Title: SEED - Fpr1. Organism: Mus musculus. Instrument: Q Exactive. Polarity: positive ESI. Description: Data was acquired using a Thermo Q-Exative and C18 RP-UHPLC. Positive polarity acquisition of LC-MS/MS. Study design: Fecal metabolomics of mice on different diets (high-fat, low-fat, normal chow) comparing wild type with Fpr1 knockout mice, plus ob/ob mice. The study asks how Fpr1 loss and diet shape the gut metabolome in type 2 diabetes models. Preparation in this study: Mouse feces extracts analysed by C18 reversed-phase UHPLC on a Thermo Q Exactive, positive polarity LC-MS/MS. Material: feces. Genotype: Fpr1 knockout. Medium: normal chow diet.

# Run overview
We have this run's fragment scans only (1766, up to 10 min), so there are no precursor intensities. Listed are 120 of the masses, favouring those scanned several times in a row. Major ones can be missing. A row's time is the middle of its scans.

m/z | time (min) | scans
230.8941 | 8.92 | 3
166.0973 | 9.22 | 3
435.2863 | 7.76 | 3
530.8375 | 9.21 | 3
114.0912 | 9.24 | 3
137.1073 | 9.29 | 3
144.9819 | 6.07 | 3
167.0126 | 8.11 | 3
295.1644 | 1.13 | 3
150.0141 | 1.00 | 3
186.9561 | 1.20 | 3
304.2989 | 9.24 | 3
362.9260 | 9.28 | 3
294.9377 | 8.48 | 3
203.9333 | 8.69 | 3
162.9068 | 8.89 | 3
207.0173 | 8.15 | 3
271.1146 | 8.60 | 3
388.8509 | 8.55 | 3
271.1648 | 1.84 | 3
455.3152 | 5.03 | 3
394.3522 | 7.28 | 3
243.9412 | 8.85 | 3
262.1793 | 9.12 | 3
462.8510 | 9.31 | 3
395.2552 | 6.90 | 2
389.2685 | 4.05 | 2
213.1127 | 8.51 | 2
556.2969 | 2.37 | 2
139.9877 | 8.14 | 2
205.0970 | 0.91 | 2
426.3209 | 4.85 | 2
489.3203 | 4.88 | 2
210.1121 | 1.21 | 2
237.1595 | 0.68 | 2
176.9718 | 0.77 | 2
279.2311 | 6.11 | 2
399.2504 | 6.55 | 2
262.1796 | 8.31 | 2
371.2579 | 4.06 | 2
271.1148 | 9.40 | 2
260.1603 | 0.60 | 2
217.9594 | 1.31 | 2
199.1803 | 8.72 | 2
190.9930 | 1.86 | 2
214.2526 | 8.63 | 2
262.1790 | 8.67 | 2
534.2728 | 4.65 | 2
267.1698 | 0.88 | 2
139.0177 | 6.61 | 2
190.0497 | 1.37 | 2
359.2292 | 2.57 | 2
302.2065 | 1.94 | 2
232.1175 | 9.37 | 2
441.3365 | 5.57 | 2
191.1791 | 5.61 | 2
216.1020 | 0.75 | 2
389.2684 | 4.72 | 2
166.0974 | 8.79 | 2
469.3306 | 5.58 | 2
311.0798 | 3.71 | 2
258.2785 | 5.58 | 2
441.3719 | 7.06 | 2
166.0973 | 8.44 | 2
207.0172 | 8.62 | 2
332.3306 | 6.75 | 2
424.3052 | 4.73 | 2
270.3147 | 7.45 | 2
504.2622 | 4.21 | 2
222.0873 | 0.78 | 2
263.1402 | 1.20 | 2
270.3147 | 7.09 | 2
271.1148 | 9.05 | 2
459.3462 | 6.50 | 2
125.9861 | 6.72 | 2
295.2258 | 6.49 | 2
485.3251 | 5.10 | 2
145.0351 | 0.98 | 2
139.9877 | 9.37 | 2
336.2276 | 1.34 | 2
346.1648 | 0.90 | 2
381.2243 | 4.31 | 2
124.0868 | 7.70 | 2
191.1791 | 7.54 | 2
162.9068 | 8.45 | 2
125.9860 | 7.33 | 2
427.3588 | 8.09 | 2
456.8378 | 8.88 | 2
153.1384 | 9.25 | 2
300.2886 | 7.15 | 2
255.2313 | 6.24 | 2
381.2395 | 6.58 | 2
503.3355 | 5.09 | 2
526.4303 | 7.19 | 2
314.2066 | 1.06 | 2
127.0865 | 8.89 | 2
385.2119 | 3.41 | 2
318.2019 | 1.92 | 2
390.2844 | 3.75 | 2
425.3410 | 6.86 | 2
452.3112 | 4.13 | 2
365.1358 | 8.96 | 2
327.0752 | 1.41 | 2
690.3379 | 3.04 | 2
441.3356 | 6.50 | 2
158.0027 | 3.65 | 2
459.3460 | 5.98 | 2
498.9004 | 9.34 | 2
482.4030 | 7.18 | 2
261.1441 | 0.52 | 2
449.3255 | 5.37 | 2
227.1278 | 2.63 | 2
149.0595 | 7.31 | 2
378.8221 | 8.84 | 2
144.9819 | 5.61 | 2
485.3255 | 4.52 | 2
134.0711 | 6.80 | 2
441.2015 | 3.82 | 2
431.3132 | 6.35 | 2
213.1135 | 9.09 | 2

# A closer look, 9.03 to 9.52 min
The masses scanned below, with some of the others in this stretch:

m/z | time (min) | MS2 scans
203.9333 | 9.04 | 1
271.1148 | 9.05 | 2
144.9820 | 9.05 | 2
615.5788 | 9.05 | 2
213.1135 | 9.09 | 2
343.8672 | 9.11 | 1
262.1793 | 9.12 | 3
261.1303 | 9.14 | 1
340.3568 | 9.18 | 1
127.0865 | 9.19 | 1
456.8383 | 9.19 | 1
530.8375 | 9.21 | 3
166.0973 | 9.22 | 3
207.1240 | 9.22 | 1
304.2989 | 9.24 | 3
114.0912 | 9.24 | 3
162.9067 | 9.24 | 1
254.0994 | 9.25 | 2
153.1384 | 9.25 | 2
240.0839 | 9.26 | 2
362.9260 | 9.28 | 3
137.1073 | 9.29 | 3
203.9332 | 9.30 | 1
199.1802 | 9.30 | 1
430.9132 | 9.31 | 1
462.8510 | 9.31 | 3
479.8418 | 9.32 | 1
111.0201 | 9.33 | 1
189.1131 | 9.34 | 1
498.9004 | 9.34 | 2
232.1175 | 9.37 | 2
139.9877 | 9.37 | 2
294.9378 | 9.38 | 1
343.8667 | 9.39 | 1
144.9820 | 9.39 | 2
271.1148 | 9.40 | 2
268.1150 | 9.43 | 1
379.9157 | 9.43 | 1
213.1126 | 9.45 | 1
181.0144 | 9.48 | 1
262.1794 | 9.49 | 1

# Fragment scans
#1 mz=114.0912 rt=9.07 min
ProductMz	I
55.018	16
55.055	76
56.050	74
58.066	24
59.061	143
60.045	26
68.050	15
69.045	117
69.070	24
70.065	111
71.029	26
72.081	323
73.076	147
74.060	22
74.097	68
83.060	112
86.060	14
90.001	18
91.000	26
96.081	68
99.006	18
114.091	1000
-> [M+H]+ of C6H11NO; best candidate, uncertain: Caprolactam, OC1=NCCCCC1.
Peak formulas, by exact mass: m/z 114.091 C6H12NO+ (precursor); m/z 96.081 C6H10N+ (loss of H2O); m/z 86.060 C4H8NO+ (loss of C2H4); m/z 74.060 C3H8NO+ (loss of C3H4); m/z 72.081 C4H10N+ (loss of C2H2O); m/z 70.065 C4H8N+ (loss of C2H4O); m/z 69.070 C5H9+ (loss of CH3NO); m/z 68.050 C4H6N+ (loss of C2H6O); m/z 60.045 C2H6NO+ (loss of C4H6); m/z 58.066 C3H8N+ (loss of C3H4O); m/z 56.050 C3H6N+ (loss of C3H6O); m/z 55.055 C4H7+ (loss of C2H5NO); m/z 55.018 C3H3O+ (loss of C3H9N)
Possible structures for C6H11NO [M+H]+ (probability): Caprolactam, OC1=NCCCCC1 (0.66); 4-iminohexan-2-one, CCC(=N)CC(C)=O (0.03); something else (0.31)

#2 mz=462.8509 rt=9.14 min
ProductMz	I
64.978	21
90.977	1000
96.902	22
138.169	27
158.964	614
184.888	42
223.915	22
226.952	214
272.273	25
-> Reads as salt cluster ion (C4H8O10Cl2Na6K+).

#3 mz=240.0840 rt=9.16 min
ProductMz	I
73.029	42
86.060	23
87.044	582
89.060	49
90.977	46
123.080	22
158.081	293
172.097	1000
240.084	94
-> Tentative composition C9H15NNaO5+. This ion alone may not settle the call.
Peak formulas, by exact mass: m/z 240.084 C9H15NNaO5+ (precursor); m/z 172.097 C8H14NO3+ (loss of CHNaO2); m/z 158.081 C7H12NO3+ (loss of C2H3NaO2); m/z 89.060 C4H9O2+ (loss of C5H6NNaO3); m/z 87.044 C4H7O2+ (loss of C5H8NNaO3); m/z 73.029 C3H5O2+ (loss of C6H10NNaO3)

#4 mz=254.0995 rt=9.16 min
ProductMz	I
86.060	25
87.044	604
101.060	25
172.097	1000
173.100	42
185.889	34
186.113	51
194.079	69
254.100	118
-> [M+Na]+ of C10H17NO5; best candidate, uncertain: 2-[acetyl(2-acetyloxyethyl)amino]ethyl acetate, CC(=O)OCCN(CCOC(C)=O)C(C)=O.
Peak formulas, by exact mass: m/z 254.100 C10H17NNaO5+ (precursor); m/z 194.079 C8H13NNaO3+ (loss of C2H4O2); m/z 186.113 C9H16NO3+ (loss of CHNaO2); m/z 172.097 C8H14NO3+ (loss of C2H3NaO2); m/z 87.044 C4H7O2+ (loss of C6H10NNaO3)
Possible structures for C10H17NO5 [M+Na]+ (probability): 2-[acetyl(2-acetyloxyethyl)amino]ethyl acetate, CC(=O)OCCN(CCOC(C)=O)C(C)=O (0.65); something else (0.35)

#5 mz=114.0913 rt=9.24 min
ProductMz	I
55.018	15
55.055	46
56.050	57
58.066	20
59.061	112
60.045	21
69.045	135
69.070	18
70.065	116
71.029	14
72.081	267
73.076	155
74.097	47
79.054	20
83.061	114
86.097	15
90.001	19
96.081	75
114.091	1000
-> Ion C6H12NO+, likely [M+H]+ of C6H11NO; structure open.
Peak formulas, by exact mass: m/z 114.091 C6H12NO+ (precursor); m/z 96.081 C6H10N+ (loss of H2O); m/z 86.097 C5H12N+ (loss of CO); m/z 79.054 C6H7+ (loss of H2O + NH3); m/z 72.081 C4H10N+ (loss of C2H2O); m/z 70.065 C4H8N+ (loss of C2H4O); m/z 69.070 C5H9+ (loss of CH3NO); m/z 60.045 C2H6NO+ (loss of C4H6); m/z 58.066 C3H8N+ (loss of C3H4O); m/z 56.050 C3H6N+ (loss of C3H6O); m/z 55.055 C4H7+ (loss of C2H5NO); m/z 55.018 C3H3O+ (loss of C3H9N)
Possible structures for C6H11NO [M+H]+ (probability): Caprolactam, OC1=NCCCCC1 (0.38); 3-iminohexan-2-one, CCCC(=N)C(C)=O (0.06); something else (0.56)

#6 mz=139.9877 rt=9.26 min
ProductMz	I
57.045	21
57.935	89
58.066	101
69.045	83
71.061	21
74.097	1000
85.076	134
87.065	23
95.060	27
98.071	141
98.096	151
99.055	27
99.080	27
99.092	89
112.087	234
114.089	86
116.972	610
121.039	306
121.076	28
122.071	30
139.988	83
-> Unknown.

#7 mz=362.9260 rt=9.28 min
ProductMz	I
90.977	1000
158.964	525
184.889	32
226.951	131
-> Likely salt cluster ion.

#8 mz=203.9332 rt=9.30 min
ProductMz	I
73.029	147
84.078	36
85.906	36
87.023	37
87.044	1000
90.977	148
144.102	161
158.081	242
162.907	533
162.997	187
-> Unassigned.

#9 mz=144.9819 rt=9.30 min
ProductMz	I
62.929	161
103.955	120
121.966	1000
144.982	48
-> Likely inorganic or metal-containing ion.

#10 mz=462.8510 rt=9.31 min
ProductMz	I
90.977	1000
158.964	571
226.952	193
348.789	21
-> Reads as salt cluster ion (C4H8O10Cl2Na6K+).

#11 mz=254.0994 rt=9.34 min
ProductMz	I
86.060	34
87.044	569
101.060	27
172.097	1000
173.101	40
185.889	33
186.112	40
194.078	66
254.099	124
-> [M+Na]+ of C10H17NO5; best candidate, uncertain: 2-[acetyl(2-acetyloxyethyl)amino]ethyl acetate, CC(=O)OCCN(CCOC(C)=O)C(C)=O.
Peak formulas, by exact mass: m/z 254.099 C10H17NNaO5+ (precursor); m/z 194.078 C8H13NNaO3+ (loss of C2H4O2); m/z 186.112 C9H16NO3+ (loss of CHNaO2); m/z 172.097 C8H14NO3+ (loss of C2H3NaO2); m/z 87.044 C4H7O2+ (loss of C6H10NNaO3)
Possible structures for C10H17NO5 [M+Na]+ (probability): 2-[acetyl(2-acetyloxyethyl)amino]ethyl acetate, CC(=O)OCCN(CCOC(C)=O)C(C)=O (0.65); something else (0.35)

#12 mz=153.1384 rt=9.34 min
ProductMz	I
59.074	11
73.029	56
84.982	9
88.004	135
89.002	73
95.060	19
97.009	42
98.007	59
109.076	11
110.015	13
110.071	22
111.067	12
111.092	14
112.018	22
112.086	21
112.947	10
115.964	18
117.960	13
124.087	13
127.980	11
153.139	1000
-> Tentative composition C9H17N2+. This scan alone may not settle the call.

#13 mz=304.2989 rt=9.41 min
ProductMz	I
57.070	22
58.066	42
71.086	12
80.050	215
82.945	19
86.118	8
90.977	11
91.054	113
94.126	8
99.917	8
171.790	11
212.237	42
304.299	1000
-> Tentatively Benzododecinium, CCCCCCCCCCCC[N+](C)(C)Cc1ccccc1 or a related isomer (C21H38N, [M]+).
Peak formulas, by exact mass: m/z 304.299 C21H38N+ (precursor); m/z 212.237 C14H30N+ (loss of C7H8); m/z 91.054 C7H7+; m/z 80.050 C5H6N+; m/z 71.086 C5H11+; m/z 58.066 C3H8N+; m/z 57.070 C4H9+

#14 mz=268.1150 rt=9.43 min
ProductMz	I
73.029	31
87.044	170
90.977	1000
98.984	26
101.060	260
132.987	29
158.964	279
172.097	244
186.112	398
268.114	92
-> Fragments with one fitting formula: 172.097 C8H14NO3+, 101.060 C5H9O2+, 87.044 C4H7O2+.

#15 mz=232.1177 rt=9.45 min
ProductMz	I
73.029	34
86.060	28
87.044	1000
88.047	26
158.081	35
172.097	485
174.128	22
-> [M+H]+ of C10H17NO5; best candidate, uncertain: 2-[acetyl(2-acetyloxyethyl)amino]ethyl acetate, CC(=O)OCCN(CCOC(C)=O)C(C)=O.
Peak formulas, by exact mass: m/z 172.097 C8H14NO3+ (loss of C2H4O2); m/z 87.044 C4H7O2+ (loss of C6H11NO3)
Possible structures for C10H17NO5 [M+H]+ (probability): 2-[acetyl(2-acetyloxyethyl)amino]ethyl acetate, CC(=O)OCCN(CCOC(C)=O)C(C)=O (0.52); something else (0.48)

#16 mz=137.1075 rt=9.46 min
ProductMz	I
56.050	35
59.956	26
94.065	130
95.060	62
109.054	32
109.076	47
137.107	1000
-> [M+H]+ of C8H12N2; best candidate, uncertain: betahistine, CNCCc1ccccn1.
Peak formulas, by exact mass: m/z 137.107 C8H13N2+ (precursor); m/z 109.076 C6H9N2+ (loss of C2H4); m/z 95.060 C5H7N2+ (loss of C3H6); m/z 94.065 C6H8N+ (loss of C2H5N); m/z 56.050 C3H6N+ (loss of C5H7N)
Possible structures for C8H12N2 [M+H]+ (probability): betahistine, CNCCc1ccccn1 (0.55); 1,2,3,4,4a,5-hexahydro-1,7-naphthyridine, C1=NC=C2NCCCC2C1 (0.08); something else (0.37)

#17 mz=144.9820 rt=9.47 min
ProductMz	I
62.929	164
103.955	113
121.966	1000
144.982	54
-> Likely inorganic or metal-containing ion.

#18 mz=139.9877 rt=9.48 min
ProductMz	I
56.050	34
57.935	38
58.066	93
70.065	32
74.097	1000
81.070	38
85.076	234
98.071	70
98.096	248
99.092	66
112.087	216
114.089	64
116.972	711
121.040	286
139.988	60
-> Unknown.

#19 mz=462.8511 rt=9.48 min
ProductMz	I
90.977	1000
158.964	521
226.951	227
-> Reads as salt cluster ion (C4H8O10Cl2Na6K+).

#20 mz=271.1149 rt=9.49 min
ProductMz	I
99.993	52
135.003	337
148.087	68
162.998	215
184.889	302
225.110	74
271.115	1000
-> Mass differences fit CH2O2 to 225.110. Fragments with one fitting formula: 148.087 C8H10N3+.

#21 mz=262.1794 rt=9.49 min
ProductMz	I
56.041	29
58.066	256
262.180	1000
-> Composition C16H24NO2+; not identified further. This scan alone may not settle the call.
Peak formulas, by exact mass: m/z 262.180 C16H24NO2+ (precursor); m/z 58.066 C3H8N+
Possible structures for C16H25NO3 [M+H-H2O]+ (probability): Axomadol, COc1cccc(C2(O)CC(O)CCC2CN(C)C)c1 (0.13); something else (0.87)

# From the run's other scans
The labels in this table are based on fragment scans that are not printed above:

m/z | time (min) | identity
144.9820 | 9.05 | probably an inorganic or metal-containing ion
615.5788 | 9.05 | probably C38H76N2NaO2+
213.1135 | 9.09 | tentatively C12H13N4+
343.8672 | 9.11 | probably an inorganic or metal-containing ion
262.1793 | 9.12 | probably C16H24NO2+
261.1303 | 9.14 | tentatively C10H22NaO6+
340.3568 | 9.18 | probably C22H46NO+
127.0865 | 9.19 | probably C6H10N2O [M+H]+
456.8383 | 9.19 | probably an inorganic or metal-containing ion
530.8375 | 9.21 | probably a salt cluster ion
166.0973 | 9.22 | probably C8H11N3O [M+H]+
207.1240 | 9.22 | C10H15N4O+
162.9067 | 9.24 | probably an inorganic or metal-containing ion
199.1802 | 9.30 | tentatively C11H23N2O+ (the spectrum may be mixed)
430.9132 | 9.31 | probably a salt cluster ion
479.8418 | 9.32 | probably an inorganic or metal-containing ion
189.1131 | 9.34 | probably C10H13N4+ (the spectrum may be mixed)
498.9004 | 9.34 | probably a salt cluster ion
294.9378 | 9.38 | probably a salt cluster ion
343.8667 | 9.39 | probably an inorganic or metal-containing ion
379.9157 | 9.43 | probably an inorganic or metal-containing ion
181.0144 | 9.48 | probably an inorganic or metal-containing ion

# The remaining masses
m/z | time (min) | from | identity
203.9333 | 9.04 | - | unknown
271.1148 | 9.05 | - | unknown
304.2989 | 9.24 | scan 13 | tentatively Benzododecinium or an isomer, C21H38N [M]+, usually a lab contaminant
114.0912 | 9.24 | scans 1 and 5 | tentatively Caprolactam, C6H11NO [M+H]+, usually a lab contaminant
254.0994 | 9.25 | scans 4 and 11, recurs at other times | tentatively 2-[acetyl(2-acetyloxyethyl)amino]ethyl acetate, C10H17NO5 [M+Na]+, usually a lab contaminant (perhaps background, or a peak's tail)
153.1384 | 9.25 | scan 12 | tentatively C9H17N2+
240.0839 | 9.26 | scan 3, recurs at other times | tentatively C9H15NNaO5+ (perhaps background, or a peak's tail)
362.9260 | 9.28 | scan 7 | probably a salt cluster ion
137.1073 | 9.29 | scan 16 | tentatively betahistine, C8H12N2 [M+H]+
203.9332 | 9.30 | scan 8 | unknown
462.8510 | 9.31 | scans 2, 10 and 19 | probably a salt cluster ion
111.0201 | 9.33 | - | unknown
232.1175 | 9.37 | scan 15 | tentatively 2-[acetyl(2-acetyloxyethyl)amino]ethyl acetate, C10H17NO5 [M+H]+, usually a lab contaminant
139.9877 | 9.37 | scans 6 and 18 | unknown
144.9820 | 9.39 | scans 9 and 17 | probably an inorganic or metal-containing ion
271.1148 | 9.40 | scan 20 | unknown
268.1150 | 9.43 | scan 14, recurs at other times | unknown (perhaps background, or a peak's tail)
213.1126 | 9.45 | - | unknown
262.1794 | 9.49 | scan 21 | probably C16H24NO2+